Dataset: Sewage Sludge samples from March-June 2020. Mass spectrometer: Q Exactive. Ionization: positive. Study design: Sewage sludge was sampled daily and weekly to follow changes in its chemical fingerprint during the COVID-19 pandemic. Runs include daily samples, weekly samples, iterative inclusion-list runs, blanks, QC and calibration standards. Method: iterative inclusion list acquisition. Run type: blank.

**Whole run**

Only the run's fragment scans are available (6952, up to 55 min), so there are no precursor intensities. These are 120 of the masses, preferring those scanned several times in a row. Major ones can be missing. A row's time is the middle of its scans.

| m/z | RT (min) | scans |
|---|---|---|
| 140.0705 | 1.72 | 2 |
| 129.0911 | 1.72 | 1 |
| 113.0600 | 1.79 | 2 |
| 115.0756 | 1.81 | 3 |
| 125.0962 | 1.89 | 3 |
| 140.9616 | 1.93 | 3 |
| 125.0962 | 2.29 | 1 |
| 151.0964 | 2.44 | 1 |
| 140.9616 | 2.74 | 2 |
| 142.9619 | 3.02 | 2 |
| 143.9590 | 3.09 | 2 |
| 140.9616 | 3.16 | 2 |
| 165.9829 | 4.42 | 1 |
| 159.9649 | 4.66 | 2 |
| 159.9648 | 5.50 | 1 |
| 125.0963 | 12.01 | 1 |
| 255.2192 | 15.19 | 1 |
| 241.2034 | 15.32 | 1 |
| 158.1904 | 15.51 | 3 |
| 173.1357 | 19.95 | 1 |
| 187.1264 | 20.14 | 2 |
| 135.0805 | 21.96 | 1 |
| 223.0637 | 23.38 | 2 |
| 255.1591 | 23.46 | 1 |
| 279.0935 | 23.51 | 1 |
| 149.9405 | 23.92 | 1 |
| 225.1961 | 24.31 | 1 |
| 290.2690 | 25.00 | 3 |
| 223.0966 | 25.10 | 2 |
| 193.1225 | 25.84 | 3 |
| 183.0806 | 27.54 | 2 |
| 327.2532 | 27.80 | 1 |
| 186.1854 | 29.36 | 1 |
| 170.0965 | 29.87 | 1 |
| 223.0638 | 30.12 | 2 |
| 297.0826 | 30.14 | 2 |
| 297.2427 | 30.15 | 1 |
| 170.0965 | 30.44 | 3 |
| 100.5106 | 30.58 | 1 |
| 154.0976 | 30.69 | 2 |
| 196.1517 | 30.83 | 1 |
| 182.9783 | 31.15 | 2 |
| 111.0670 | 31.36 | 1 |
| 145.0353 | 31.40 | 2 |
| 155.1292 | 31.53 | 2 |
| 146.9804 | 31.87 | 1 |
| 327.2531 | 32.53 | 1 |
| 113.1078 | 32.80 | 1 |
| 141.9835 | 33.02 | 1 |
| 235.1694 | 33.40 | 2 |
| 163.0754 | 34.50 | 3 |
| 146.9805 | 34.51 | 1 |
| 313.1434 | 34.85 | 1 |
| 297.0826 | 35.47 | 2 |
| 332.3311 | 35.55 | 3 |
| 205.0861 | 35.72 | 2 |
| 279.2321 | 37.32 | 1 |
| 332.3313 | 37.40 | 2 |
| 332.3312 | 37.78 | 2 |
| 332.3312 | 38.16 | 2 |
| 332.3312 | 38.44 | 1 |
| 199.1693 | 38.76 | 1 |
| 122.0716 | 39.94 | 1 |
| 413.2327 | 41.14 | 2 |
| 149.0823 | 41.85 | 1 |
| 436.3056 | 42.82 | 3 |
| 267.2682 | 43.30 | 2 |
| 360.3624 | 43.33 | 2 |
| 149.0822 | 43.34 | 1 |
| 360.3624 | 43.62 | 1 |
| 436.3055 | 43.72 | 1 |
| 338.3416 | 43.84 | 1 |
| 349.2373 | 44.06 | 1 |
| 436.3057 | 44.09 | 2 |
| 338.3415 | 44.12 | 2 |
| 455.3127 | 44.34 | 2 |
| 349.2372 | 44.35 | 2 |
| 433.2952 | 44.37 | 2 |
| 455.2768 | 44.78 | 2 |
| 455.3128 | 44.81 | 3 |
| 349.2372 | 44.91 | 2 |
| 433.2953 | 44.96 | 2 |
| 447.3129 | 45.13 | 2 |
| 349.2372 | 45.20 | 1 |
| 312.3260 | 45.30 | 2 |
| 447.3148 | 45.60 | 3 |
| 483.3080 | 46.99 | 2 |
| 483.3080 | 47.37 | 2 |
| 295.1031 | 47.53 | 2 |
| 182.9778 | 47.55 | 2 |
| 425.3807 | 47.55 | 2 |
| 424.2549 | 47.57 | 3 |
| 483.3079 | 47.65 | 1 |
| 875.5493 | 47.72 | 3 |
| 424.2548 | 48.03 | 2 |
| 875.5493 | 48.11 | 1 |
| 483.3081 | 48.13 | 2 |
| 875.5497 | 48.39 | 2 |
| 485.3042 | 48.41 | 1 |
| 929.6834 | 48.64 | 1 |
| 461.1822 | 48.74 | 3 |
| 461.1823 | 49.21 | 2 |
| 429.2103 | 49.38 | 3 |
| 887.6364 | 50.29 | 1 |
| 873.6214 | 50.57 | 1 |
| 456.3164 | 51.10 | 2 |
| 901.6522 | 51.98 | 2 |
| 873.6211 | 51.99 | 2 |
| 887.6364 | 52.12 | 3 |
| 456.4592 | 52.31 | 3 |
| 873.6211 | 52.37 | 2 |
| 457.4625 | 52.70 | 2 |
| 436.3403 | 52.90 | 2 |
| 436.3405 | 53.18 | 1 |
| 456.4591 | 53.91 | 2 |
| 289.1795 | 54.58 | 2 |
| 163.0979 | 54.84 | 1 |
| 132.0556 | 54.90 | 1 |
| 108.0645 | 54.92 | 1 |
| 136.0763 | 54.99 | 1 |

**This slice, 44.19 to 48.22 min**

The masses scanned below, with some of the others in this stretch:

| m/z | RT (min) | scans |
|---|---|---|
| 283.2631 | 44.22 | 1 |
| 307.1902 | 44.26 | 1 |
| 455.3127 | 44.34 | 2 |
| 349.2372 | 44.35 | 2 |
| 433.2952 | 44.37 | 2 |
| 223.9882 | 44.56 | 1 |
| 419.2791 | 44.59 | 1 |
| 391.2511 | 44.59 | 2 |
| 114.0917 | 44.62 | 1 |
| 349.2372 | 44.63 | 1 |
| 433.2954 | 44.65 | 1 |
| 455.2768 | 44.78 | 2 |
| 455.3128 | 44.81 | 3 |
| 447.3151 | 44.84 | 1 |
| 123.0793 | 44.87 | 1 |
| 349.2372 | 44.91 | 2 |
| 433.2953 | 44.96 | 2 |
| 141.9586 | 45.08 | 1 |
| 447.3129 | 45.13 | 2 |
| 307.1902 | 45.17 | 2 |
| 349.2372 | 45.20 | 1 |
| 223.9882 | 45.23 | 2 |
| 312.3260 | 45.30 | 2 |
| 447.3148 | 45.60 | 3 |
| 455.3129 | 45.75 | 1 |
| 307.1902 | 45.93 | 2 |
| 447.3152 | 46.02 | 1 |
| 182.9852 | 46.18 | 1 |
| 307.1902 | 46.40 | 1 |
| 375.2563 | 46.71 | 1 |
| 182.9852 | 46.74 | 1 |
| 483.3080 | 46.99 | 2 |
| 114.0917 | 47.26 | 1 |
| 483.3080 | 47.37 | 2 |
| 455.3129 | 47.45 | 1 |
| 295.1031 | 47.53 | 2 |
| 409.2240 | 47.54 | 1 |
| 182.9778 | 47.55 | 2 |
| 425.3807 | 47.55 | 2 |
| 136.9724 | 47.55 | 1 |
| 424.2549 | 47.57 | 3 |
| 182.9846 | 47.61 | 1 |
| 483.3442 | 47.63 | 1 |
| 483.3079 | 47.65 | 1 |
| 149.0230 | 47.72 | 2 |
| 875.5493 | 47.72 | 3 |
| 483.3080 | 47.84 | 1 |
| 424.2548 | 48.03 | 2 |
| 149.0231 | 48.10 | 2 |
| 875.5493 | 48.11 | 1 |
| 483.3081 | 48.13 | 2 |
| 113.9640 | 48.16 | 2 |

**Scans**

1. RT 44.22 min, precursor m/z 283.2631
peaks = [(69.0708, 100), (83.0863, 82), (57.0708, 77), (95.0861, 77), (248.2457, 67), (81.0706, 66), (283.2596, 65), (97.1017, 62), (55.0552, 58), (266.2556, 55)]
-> The ion is C18H35O2+. (p = 1.00).
Peak assignments:
- 55.0552 = C4H7+
- 57.0708 = C4H9+
- 69.0708 = C5H9+
- 81.0706 = C6H9+
- 83.0863 = C6H11+
- 95.0861 = C7H11+ (C11H24O2 lost)
- 97.1017 = C7H13+ (C11H22O2 lost)

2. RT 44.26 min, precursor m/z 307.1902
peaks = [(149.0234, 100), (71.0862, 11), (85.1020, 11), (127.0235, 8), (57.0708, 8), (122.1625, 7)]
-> Ion C18H27O4+, likely [M+H]+ of C18H26O4; structure open. (p = 0.99).
Peak assignments:
- 57.0708 = C4H9+
- 71.0862 = C5H11+
- 85.1020 = C6H13+
- 149.0234 = C8H5O3+ (C10H22O lost)

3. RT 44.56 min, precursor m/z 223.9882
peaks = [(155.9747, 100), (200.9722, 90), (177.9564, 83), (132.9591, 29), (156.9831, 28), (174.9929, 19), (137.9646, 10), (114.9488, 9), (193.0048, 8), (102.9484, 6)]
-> Reads as inorganic or metal-containing ion. (p = 0.80)

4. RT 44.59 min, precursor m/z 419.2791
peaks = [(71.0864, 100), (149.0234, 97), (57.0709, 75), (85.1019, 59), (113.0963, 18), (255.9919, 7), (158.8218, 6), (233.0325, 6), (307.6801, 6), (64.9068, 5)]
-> No annotation.

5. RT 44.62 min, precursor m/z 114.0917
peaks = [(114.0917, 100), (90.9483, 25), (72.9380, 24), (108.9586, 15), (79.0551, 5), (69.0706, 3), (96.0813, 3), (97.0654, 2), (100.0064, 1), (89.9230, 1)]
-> Ion formula probably C6H12NO+.

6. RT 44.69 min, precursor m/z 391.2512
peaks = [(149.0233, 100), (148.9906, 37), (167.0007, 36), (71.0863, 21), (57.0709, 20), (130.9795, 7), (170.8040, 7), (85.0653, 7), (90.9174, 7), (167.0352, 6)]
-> Unknown.

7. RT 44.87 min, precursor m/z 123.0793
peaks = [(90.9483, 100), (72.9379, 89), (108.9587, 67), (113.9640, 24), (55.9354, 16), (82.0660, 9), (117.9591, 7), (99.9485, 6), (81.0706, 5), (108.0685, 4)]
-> Ion formula probably C8H11O+.

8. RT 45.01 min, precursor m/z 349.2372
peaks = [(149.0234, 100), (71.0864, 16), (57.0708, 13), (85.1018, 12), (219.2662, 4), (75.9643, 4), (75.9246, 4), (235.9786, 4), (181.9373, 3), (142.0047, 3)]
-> [M+H]+ of C21H32O4; a weak lead is 2-O-(8-methylnonyl) 1-O-propyl benzene-1,2-dicarboxylate, CCCOC(=O)c1ccccc1C(=O)OCCCCCCCC(C)C or something close to it. (p = 0.51). Class: Benzene and substituted derivatives.
Peak assignments:
- 57.0708 = C4H9+
- 71.0864 = C5H11+
- 85.1018 = C6H13+
- 149.0234 = C8H5O3+

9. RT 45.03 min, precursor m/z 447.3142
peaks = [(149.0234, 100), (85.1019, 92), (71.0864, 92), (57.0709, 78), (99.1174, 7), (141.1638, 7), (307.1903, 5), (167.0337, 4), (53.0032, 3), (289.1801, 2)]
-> Unknown.

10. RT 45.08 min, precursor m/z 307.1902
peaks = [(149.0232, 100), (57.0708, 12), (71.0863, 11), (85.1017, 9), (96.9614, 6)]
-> Ion C18H27O4+, likely [M+H]+ of C18H26O4; structure open. (p = 0.99). Class: Benzene and substituted derivatives.
Peak assignments:
- 57.0708 = C4H9+
- 71.0863 = C5H11+
- 85.1017 = C6H13+
- 149.0232 = C8H5O3+ (C10H22O lost)

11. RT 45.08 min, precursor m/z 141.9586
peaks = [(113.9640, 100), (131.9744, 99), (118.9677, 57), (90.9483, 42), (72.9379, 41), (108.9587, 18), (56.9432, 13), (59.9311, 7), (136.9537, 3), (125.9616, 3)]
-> Reads as inorganic or metal-containing ion. (p = 0.80)

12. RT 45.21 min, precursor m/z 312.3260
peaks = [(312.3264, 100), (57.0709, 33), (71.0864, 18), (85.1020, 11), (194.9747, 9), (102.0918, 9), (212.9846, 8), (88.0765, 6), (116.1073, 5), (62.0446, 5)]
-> Ion C20H42NO+, likely [M+H]+ of C20H41NO; structure open. (p = 0.93).
Peak assignments:
- 57.0709 = C4H9+
- 71.0864 = C5H11+
- 85.1020 = C6H13+
- 88.0765 = C4H10NO+
- 102.0918 = C5H12NO+
- 116.1073 = C6H14NO+ (C14H28 lost)
- 312.3264 = C20H42NO+ precursor

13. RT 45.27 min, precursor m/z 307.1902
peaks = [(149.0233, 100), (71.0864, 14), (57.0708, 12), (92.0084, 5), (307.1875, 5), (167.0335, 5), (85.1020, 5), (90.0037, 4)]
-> Ion C18H27O4+, likely [M+H]+ of C18H26O4; structure open. (p = 0.99). Class: Benzene and substituted derivatives.
Peak assignments:
- 57.0708 = C4H9+
- 71.0864 = C5H11+
- 85.1020 = C6H13+
- 149.0233 = C8H5O3+ (C10H22O lost)

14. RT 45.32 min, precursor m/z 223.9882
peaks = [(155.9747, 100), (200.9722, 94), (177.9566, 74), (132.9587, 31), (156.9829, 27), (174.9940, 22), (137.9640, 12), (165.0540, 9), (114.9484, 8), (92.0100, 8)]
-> Reads as inorganic or metal-containing ion. (p = 0.80)

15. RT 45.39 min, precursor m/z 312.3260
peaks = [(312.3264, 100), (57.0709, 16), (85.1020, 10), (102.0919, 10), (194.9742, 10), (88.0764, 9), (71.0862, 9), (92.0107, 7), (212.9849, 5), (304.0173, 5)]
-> Ion C20H42NO+, likely [M+H]+ of C20H41NO; structure open. (p = 0.96).
Peak assignments:
- 57.0709 = C4H9+
- 71.0862 = C5H11+
- 85.1020 = C6H13+
- 88.0764 = C4H10NO+
- 102.0919 = C5H12NO+
- 312.3264 = C20H42NO+ precursor
Structure candidates for C20H41NO [M+H]+, most likely first:
- 46% 4-hexadecylmorpholine, CCCCCCCCCCCCCCCCN1CCOCC1
- 4% Icosanamide, CCCCCCCCCCCCCCCCCCCC(N)=O
- 50% something else

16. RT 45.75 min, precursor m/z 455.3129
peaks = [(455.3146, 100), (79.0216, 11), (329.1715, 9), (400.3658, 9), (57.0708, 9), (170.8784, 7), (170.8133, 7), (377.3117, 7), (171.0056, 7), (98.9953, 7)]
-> The ion is C27H44NaO4+. Another ion of the same compound would help confirm this.

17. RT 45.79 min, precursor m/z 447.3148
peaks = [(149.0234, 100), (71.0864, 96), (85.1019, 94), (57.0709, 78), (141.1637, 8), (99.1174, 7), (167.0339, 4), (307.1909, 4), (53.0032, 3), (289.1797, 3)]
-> No annotation.

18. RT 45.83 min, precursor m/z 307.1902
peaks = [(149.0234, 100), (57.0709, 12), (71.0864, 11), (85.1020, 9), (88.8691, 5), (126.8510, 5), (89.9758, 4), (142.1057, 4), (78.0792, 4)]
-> Ion C18H27O4+, likely [M+H]+ of C18H26O4; structure open. (p = 0.98). Class: Benzene and substituted derivatives.
Peak assignments:
- 57.0709 = C4H9+
- 71.0864 = C5H11+
- 85.1020 = C6H13+
- 149.0234 = C8H5O3+ (C10H22O lost)

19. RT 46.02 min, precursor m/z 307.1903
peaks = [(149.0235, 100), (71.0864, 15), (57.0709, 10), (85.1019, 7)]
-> Ion C18H27O4+, likely [M+H]+ of C18H26O4; structure open. (p = 0.99). Class: Benzene and substituted derivatives.
Peak assignments:
- 57.0709 = C4H9+
- 71.0864 = C5H11+
- 85.1019 = C6H13+
- 149.0235 = C8H5O3+ (C10H22O lost)

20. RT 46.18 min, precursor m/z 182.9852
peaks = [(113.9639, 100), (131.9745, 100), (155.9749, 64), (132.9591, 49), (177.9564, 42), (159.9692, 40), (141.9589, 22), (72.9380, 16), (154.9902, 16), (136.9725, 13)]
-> Reads as inorganic or metal-containing ion. (p = 0.80)

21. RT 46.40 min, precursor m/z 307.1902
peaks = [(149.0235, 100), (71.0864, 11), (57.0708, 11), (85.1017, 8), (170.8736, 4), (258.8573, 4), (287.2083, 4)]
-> Ion C18H27O4+, likely [M+H]+ of C18H26O4; structure open. (p = 0.99).
Peak assignments:
- 57.0708 = C4H9+
- 71.0864 = C5H11+
- 85.1017 = C6H13+
- 149.0235 = C8H5O3+ (C10H22O lost)

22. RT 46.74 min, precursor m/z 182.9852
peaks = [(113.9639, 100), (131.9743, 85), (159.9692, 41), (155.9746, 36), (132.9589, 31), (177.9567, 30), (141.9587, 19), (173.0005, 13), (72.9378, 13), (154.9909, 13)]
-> Reads as inorganic or metal-containing ion. (p = 0.80)

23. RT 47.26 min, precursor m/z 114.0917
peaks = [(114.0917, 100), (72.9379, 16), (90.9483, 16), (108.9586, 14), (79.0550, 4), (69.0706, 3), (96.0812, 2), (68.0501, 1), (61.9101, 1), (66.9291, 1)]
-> Ion formula probably C6H12NO+.

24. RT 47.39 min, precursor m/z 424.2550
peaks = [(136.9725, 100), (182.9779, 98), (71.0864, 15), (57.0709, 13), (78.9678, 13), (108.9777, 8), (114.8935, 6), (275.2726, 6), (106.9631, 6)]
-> Ion C20H42NO4S2+, likely [M+NH4]+ of C20H38O4S2; structure open. (p = 0.93).
Peak assignments:
- 57.0709 = C4H9+
- 71.0864 = C5H11+
- 78.9678 = CH3S2+
- 106.9631 = C2H3OS2+
- 108.9777 = C2H5OS2+
- 136.9725 = C3H5O2S2+
- 182.9779 = C4H7O4S2+
Structure candidates for C20H38O4S2 [M+NH4]+, most likely first:
- 21% CCCCC(CC)COC(=O)CSSCC(=O)OCC(CC)CCCC
- 7% CC(C)CCCCCOC(=O)CSSCC(=O)OCCCCCC(C)C
- 4% octyl 2-[(2-octoxy-2-oxoethyl)disulfanyl]acetate, CCCCCCCCOC(=O)CSSCC(=O)OCCCCCCCC
- 4% CCCCCC(CC)OC(=O)CSSCC(=O)OC(CC)CCCCC
- 64% something else

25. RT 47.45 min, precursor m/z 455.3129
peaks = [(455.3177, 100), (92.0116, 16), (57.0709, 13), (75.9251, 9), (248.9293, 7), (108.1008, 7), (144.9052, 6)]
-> The ion is C27H44NaO4+. Another ion of the same compound would help confirm this.

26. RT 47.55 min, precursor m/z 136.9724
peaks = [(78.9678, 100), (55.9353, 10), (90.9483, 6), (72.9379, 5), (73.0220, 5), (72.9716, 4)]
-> Candidate ion formulas, none certain: C3H5O2S2+, score 0.30.

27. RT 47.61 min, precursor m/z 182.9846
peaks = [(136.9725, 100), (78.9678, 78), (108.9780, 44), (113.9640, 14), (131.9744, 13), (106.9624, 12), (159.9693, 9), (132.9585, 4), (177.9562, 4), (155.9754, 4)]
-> Reads as inorganic or metal-containing ion. (p = 0.80)

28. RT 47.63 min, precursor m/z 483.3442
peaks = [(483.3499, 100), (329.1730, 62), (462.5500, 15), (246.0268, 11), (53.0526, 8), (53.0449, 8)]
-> Ion C29H48NaO4+, likely [M+Na]+ of C29H48O4; structure open. (p = 0.87). Class: Benzene and substituted derivatives. Another ion of the same compound would help confirm this.
Peak assignments:
- 329.1730 = C18H26NaO4+ (C11H22 lost)
- 483.3499 = C29H48NaO4+ precursor

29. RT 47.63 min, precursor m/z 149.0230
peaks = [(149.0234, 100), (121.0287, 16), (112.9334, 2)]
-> Ion formula probably C8H5O3+. A better scan would help confirm this. (p = 0.88).
Peak assignments:
- 121.0287 = C7H5O2+ (CO lost)
- 149.0234 = C8H5O3+ precursor

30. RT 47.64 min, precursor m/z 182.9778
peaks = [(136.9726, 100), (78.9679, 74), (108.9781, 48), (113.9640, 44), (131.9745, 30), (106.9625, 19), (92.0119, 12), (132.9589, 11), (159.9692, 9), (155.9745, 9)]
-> Ion C4H7O4S2+, likely [M+H]+ of C4H6O4S2; structure open. (p = 0.94). Class: Carboxylic acids and derivatives.
Peak assignments:
- 78.9679 = CH3S2+ (C3H4O4 lost)
- 106.9625 = C2H3OS2+ (C2H4O3 lost)
- 108.9781 = C2H5OS2+ (C2H2O3 lost)
- 132.9589 = C3HO4S+
- 136.9726 = C3H5O2S2+ (CH2O2 lost)
Structure candidates for C4H6O4S2 [M+H]+, most likely first:
- 39% 2-(carboxymethyldisulfanyl)acetic acid, O=C(O)CSSCC(=O)O
- 61% something else

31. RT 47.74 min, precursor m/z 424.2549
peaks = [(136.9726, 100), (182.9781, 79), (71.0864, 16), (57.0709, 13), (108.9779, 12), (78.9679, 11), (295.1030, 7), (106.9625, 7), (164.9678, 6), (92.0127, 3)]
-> Ion C20H42NO4S2+, likely [M+NH4]+ of C20H38O4S2; structure open. (p = 0.93).
Peak assignments:
- 57.0709 = C4H9+
- 71.0864 = C5H11+
- 78.9679 = CH3S2+
- 106.9625 = C2H3OS2+
- 108.9779 = C2H5OS2+
- 136.9726 = C3H5O2S2+
- 164.9678 = C4H5O3S2+
- 182.9781 = C4H7O4S2+
Structure candidates for C20H38O4S2 [M+NH4]+, most likely first:
- 21% CCCCC(CC)COC(=O)CSSCC(=O)OCC(CC)CCCC
- 7% CC(C)CCCCCOC(=O)CSSCC(=O)OCCCCCC(C)C
- 4% octyl 2-[(2-octoxy-2-oxoethyl)disulfanyl]acetate, CCCCCCCCOC(=O)CSSCC(=O)OCCCCCCCC
- 4% CCCCCC(CC)OC(=O)CSSCC(=O)OC(CC)CCCCC
- 64% something else

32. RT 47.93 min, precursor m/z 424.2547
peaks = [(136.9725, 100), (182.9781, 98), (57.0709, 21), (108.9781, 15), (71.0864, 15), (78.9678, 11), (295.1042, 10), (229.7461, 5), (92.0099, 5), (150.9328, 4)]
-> Ion C20H42NO4S2+, likely [M+NH4]+ of C20H38O4S2; structure open. (p = 0.93).
Peak assignments:
- 57.0709 = C4H9+
- 71.0864 = C5H11+
- 78.9678 = CH3S2+
- 108.9781 = C2H5OS2+
- 136.9725 = C3H5O2S2+
- 182.9781 = C4H7O4S2+
- 295.1042 = C12H23O4S2+ (C8H19N lost)
Structure candidates for C20H38O4S2 [M+NH4]+, most likely first:
- 21% CCCCC(CC)COC(=O)CSSCC(=O)OCC(CC)CCCC
- 7% CC(C)CCCCCOC(=O)CSSCC(=O)OCCCCCC(C)C
- 4% octyl 2-[(2-octoxy-2-oxoethyl)disulfanyl]acetate, CCCCCCCCOC(=O)CSSCC(=O)OCCCCCCCC
- 4% CCCCCC(CC)OC(=O)CSSCC(=O)OC(CC)CCCCC
- 64% something else

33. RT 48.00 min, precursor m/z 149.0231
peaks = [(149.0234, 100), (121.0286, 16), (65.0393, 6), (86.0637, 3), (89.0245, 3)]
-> The ion is C8H5O3+. Possibly formed in the source. (p = 0.95).
Peak assignments:
- 65.0393 = C5H5+ (C3O3 lost)
- 121.0286 = C7H5O2+ (CO lost)
- 149.0234 = C8H5O3+ precursor

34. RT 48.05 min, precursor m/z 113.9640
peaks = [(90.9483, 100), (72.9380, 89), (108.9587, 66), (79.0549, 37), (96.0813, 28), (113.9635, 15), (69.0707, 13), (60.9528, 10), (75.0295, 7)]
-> Reads as iron adduct ion (FeC2H4NO+). (p = 0.97)

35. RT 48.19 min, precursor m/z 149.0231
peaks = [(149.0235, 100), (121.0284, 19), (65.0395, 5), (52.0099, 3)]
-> The ion is C8H5O3+. Possibly formed in the source. (p = 0.95).
Peak assignments:
- 65.0395 = C5H5+ (C3O3 lost)
- 121.0284 = C7H5O2+ (CO lost)
- 149.0235 = C8H5O3+ precursor

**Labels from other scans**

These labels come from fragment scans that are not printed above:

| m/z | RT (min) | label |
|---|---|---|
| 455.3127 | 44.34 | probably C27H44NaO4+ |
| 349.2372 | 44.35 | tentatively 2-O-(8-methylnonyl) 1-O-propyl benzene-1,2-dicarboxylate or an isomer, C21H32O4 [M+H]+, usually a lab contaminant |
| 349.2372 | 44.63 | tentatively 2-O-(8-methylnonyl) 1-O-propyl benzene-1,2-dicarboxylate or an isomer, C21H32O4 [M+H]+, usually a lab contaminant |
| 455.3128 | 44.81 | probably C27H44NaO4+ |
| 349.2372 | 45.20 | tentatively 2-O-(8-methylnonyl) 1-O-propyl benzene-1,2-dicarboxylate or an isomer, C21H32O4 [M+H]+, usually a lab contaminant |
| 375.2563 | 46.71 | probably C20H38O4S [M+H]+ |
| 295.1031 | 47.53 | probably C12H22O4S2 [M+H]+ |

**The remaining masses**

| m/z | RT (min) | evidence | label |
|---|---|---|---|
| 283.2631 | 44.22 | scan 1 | C18H35O2+ |
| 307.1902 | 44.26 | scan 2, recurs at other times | probably C18H26O4 [M+H]+ (perhaps background, or a peak's tail) |
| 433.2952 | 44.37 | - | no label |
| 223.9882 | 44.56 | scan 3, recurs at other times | probably an inorganic or metal-containing ion (perhaps background, or a peak's tail) |
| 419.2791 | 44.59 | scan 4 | no label |
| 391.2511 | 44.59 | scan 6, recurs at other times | no label (perhaps background, or a peak's tail) |
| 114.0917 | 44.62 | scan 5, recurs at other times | tentatively C6H12NO+ (perhaps background, or a peak's tail) |
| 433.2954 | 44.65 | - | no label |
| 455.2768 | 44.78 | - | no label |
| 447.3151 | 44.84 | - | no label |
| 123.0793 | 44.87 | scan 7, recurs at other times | tentatively C8H11O+ (perhaps background, or a peak's tail) |
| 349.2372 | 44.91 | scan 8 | tentatively 2-O-(8-methylnonyl) 1-O-propyl benzene-1,2-dicarboxylate or an isomer, C21H32O4 [M+H]+, usually a lab contaminant |
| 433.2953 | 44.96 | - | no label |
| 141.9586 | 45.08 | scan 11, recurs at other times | probably an inorganic or metal-containing ion (perhaps background, or a peak's tail) |
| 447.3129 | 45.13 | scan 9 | no label |
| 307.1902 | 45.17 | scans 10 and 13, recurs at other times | probably C18H26O4 [M+H]+ (perhaps background, or a peak's tail) |
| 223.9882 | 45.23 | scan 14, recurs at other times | probably an inorganic or metal-containing ion (perhaps background, or a peak's tail) |
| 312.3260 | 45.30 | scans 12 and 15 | probably C20H41NO [M+H]+ |
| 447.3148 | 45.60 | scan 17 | no label |
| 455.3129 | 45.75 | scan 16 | probably C27H44NaO4+ |
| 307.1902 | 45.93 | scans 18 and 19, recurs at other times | probably C18H26O4 [M+H]+ (perhaps background, or a peak's tail) |
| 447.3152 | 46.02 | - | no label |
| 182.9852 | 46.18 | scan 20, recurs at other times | probably an inorganic or metal-containing ion (perhaps background, or a peak's tail) |
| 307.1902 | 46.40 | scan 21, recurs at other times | probably C18H26O4 [M+H]+ (perhaps background, or a peak's tail) |
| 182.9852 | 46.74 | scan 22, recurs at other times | probably an inorganic or metal-containing ion (perhaps background, or a peak's tail) |
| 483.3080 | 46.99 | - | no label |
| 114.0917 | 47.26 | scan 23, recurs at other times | tentatively C6H12NO+ (perhaps background, or a peak's tail) |
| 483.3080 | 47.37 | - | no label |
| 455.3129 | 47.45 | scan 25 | probably C27H44NaO4+ |
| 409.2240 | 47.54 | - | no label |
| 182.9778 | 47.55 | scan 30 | probably C4H6O4S2 [M+H]+ |
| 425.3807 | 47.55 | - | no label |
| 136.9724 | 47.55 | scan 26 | no label |
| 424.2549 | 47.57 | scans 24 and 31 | probably C20H38O4S2 [M+NH4]+ |
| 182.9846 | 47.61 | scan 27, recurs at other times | probably an inorganic or metal-containing ion (perhaps background, or a peak's tail) |
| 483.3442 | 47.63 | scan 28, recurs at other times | probably C29H48O4 [M+Na]+ (perhaps background, or a peak's tail) |
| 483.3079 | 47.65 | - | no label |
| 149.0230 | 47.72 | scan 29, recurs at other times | tentatively C8H5O3+ (perhaps background, or a peak's tail) |
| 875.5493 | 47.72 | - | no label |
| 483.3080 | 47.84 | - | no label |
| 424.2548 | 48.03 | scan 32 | probably C20H38O4S2 [M+NH4]+ |
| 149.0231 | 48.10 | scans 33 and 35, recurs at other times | C8H5O3+ (perhaps background, or a peak's tail) |
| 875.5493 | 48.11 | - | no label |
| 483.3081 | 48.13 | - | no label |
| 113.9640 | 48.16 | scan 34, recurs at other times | probably an iron adduct ion (perhaps background, or a peak's tail) |